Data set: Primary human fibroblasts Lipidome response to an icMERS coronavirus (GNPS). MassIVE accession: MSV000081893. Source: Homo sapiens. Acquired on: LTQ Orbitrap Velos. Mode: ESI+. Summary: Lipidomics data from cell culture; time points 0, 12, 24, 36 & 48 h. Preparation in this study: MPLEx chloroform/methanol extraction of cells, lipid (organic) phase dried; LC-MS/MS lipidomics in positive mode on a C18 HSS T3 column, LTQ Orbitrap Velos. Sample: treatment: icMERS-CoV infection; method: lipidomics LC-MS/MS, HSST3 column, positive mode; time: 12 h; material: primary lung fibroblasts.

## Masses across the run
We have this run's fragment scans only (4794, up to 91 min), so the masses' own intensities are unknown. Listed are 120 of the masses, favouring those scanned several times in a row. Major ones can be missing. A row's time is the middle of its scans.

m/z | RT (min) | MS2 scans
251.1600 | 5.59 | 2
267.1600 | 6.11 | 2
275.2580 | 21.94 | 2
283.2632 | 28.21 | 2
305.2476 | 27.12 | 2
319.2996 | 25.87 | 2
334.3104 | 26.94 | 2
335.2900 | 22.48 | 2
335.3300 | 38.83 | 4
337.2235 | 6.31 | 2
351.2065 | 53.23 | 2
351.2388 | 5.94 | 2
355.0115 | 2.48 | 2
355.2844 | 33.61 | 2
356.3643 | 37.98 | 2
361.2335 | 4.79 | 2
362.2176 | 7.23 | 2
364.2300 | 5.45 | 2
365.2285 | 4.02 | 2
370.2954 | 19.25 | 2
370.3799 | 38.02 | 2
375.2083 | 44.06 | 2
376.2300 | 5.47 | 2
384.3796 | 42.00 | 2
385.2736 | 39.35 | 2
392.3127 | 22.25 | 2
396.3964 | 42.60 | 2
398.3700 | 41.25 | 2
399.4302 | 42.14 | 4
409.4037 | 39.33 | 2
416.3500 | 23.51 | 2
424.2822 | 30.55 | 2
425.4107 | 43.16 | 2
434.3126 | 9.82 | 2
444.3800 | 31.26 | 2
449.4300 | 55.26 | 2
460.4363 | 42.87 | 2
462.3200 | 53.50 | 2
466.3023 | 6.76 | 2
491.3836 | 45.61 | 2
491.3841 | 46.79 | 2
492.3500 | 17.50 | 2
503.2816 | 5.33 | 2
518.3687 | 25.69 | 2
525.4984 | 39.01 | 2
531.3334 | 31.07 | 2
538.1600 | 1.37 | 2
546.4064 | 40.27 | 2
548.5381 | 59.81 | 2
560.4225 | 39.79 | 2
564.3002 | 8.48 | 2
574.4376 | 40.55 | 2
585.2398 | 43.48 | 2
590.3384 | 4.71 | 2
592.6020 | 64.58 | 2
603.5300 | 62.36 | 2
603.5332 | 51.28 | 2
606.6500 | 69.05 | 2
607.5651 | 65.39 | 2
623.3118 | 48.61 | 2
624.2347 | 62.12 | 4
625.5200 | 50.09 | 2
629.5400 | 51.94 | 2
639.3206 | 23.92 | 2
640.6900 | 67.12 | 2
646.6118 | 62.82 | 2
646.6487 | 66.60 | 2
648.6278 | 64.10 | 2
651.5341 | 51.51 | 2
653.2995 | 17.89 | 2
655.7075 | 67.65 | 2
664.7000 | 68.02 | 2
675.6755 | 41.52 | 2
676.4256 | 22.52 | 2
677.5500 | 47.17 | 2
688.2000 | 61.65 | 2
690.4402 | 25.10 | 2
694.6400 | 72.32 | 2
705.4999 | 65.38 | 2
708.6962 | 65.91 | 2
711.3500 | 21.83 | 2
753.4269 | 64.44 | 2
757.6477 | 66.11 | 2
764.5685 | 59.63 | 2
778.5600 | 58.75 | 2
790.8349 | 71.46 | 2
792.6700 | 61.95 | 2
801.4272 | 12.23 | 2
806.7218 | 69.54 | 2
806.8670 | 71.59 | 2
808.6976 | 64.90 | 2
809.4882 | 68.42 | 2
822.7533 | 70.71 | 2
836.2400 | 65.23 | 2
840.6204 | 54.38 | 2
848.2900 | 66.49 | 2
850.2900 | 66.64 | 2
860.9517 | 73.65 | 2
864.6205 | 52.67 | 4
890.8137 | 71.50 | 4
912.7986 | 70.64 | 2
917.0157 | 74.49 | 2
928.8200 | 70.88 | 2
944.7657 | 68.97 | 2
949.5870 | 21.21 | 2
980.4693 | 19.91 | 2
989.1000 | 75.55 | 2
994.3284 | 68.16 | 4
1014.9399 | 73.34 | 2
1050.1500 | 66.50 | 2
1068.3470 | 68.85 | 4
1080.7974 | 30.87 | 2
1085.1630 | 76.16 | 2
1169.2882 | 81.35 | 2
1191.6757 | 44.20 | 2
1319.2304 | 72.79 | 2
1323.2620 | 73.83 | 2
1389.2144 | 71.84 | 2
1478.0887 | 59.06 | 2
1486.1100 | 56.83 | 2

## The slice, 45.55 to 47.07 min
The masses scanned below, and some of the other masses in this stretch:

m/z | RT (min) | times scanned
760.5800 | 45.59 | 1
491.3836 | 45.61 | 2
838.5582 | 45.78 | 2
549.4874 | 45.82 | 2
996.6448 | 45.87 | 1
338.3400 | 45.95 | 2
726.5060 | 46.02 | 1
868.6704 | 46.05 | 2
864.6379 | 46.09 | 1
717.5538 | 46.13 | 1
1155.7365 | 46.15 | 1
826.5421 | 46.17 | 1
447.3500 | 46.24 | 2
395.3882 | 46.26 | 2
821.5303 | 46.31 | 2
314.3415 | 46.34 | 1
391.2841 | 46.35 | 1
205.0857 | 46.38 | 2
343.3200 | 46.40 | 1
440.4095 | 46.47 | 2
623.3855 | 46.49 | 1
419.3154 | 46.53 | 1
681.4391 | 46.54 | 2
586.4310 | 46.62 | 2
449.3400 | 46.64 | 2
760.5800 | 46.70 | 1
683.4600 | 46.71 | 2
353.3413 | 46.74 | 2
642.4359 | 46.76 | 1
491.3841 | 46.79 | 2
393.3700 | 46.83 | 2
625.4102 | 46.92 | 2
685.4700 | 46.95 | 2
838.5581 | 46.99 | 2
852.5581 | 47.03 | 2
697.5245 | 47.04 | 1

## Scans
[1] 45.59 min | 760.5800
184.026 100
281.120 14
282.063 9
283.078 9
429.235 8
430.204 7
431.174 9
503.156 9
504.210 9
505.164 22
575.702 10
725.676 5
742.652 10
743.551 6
Best ion formula, uncertain: C42H83NO8P+. A better scan would help confirm this. Some main peaks are unassigned, so the spectrum may be mixed.

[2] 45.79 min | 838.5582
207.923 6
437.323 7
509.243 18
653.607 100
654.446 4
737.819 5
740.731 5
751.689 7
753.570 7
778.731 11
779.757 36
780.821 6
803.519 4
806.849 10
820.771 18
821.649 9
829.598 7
The ion is C46H81NO10P+. A better scan would help confirm this.

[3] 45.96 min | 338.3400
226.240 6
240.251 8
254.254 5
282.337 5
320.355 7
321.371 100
Best ion formula, uncertain: C22H44NO+. A better scan would help confirm this. Some main peaks are unassigned, so the spectrum may be mixed.

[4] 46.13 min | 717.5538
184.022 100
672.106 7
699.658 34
Best ion formula, uncertain: C39H78N2O7P+. A better scan would help confirm this. Some main peaks are unassigned, so the spectrum may be mixed.

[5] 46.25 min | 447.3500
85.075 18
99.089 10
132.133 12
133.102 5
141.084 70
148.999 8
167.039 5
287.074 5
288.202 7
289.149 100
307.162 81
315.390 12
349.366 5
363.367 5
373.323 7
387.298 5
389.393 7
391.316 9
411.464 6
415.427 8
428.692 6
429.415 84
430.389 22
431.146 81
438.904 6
Fragments with one fitting formula: 133.102 C10H13+, 85.075 C4H9N2+. No formula scored well. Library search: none.

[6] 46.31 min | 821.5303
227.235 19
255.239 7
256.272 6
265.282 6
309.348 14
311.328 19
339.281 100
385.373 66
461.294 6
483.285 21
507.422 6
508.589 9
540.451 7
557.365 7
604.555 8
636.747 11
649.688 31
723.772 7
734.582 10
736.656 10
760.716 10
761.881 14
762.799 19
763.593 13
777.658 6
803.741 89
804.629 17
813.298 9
The ion is C46H78O10P+. A better scan would help confirm this. Some main peaks are unassigned, so the spectrum may be mixed.

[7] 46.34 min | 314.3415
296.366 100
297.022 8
Best ion formula, uncertain: C20H44NO+. Some main peaks are unassigned, so the spectrum may be mixed.

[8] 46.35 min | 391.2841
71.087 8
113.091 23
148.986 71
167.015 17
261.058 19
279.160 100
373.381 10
Best ion formula, uncertain: C24H39O4+. A better scan would help confirm this. Some main peaks are unassigned, so the spectrum may be mixed.

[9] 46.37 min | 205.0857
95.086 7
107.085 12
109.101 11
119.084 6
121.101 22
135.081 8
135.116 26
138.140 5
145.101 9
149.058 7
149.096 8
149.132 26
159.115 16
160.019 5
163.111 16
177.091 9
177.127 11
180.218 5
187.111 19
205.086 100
The ion is C12H13O3+. A better scan would help confirm this.

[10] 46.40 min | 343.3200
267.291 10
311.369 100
Best ion formula, uncertain: C21H43O3+. Some main peaks are unassigned, so the spectrum may be mixed.

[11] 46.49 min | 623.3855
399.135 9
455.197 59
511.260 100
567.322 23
Precursor loses C4H8 to 567.322. Tentative formulas, best first: C45H51O2+, score 0.16. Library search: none.

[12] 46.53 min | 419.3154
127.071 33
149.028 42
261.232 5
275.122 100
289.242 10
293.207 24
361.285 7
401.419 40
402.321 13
The ion is C26H43O4+. A better scan would help confirm this.

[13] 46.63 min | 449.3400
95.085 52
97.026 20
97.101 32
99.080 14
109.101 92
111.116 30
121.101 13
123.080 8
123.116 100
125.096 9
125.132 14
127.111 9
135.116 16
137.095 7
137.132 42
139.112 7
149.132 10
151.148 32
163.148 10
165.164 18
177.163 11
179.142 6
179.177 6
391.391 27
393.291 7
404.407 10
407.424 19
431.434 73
Fragments with one fitting formula: 165.164 C12H21+, 163.148 C12H19+, 151.148 C11H19+, 149.132 C11H17+, 137.132 C10H17+, 135.116 C10H15+, 125.132 C9H17+, 123.116 C9H15+, 121.101 C9H13+, 111.116 C8H15+, 109.101 C8H13+, 97.101 C7H13+, 95.085 C7H11+. No formula scored well. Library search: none.

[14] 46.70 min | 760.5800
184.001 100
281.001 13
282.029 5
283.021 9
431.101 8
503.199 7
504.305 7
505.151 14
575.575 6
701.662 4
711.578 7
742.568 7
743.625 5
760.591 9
Best ion formula, uncertain: C42H83NO8P+. A better scan would help confirm this.
Peak formulas, by exact mass: 760.591 C42H83NO8P+ precursor; 575.575 C39H75O2+; 504.305 C25H47NO7P+; 184.001 C3H7NO6P+

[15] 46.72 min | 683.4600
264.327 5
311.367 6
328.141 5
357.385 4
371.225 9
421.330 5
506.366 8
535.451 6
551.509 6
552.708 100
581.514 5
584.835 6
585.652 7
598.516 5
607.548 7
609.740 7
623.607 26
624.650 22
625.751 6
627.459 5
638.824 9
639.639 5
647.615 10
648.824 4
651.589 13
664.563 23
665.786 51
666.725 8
The ion is C40H63N2O7+. This ion alone may not settle the call. Some main peaks are unassigned, so the spectrum may be mixed.

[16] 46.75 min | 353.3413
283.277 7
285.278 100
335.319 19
Ion C23H45O2+, likely [M+H]+ of C23H44O2; structure open. A better scan would help confirm this.
Peak formulas, by exact mass: 285.278 C18H37O2+

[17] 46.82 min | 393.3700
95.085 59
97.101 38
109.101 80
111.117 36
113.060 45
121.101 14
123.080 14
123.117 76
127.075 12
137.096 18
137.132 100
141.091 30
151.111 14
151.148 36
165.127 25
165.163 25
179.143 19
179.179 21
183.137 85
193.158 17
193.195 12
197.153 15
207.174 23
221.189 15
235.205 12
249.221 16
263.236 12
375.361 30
Best ion formula, uncertain: C26H49O2+.
Peak formulas, by exact mass: 375.361 C26H47O+; 263.236 C18H31O+; 249.221 C17H29O+; 235.205 C16H27O+; 221.189 C15H25O+; 207.174 C14H23O+; 197.153 C12H21O2+; 193.195 C14H25+; 193.158 C13H21O+; 183.137 C11H19O2+; 179.179 C13H23+; 179.143 C12H19O+; 165.163 C12H21+; 165.127 C11H17O+; 151.148 C11H19+; 151.111 C10H15O+; 141.091 C8H13O2+; 137.132 C10H17+; 137.096 C9H13O+; 127.075 C7H11O2+; 123.117 C9H15+; 123.080 C8H11O+; 121.101 C9H13+; 113.060 C6H9O2+; 111.117 C8H15+; 109.101 C8H13+; 97.101 C7H13+; 95.085 C7H11+

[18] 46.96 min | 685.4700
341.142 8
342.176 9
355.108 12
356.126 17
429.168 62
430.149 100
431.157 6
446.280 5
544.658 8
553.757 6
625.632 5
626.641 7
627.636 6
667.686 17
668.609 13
Reads as siloxane background ion. A better scan would help confirm this.

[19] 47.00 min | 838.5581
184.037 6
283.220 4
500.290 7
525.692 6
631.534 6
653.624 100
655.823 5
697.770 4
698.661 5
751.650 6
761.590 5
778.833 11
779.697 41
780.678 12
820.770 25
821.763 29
Best ion formula, uncertain: C46H81NO10P+.

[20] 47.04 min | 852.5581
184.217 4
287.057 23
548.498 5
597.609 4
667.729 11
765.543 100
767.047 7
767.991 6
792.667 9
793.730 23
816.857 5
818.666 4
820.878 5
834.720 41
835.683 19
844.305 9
Best ion formula, uncertain: C43H83NO13P+. This ion alone may not settle the call.

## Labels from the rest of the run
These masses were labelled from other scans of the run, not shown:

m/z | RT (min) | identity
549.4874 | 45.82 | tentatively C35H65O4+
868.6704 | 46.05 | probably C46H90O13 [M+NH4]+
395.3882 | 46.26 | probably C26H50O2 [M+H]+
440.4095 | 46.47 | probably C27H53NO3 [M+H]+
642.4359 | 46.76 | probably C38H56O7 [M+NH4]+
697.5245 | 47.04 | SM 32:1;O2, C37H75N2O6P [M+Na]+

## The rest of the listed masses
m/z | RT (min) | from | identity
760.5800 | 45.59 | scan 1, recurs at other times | tentatively C42H83NO8P+ (the spectrum may be mixed) (perhaps background, or a peak's tail)
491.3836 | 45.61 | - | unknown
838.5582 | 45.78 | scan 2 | probably C46H81NO10P+
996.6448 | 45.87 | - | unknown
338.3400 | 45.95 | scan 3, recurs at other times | tentatively C22H44NO+ (the spectrum may be mixed) (perhaps background, or a peak's tail)
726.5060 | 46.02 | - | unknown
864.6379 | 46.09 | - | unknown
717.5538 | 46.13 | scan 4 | tentatively C39H78N2O7P+ (the spectrum may be mixed)
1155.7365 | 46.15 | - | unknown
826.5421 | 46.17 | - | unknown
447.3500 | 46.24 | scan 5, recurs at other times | unknown (perhaps background, or a peak's tail)
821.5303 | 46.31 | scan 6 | probably C46H78O10P+ (the spectrum may be mixed)
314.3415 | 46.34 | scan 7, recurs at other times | tentatively C20H44NO+ (the spectrum may be mixed) (perhaps background, or a peak's tail)
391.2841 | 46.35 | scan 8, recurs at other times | tentatively C24H39O4+ (the spectrum may be mixed) (perhaps background, or a peak's tail)
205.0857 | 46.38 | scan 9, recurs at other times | probably C12H13O3+ (perhaps background, or a peak's tail)
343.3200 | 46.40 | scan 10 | tentatively C21H43O3+ (the spectrum may be mixed)
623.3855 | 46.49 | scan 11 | unknown
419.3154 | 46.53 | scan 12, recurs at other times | probably C26H43O4+ (perhaps background, or a peak's tail)
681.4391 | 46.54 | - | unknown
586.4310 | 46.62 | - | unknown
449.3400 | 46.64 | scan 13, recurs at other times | unknown (perhaps background, or a peak's tail)
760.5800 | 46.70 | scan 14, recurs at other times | tentatively C42H83NO8P+ (perhaps background, or a peak's tail)
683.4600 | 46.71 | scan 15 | probably C40H63N2O7+ (the spectrum may be mixed)
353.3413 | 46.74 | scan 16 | probably C23H44O2 [M+H]+
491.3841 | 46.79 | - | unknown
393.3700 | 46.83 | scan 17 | tentatively C26H49O2+
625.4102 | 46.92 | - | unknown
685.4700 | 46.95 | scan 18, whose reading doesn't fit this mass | unknown
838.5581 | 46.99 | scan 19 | tentatively C46H81NO10P+
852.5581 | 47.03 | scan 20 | tentatively C43H83NO13P+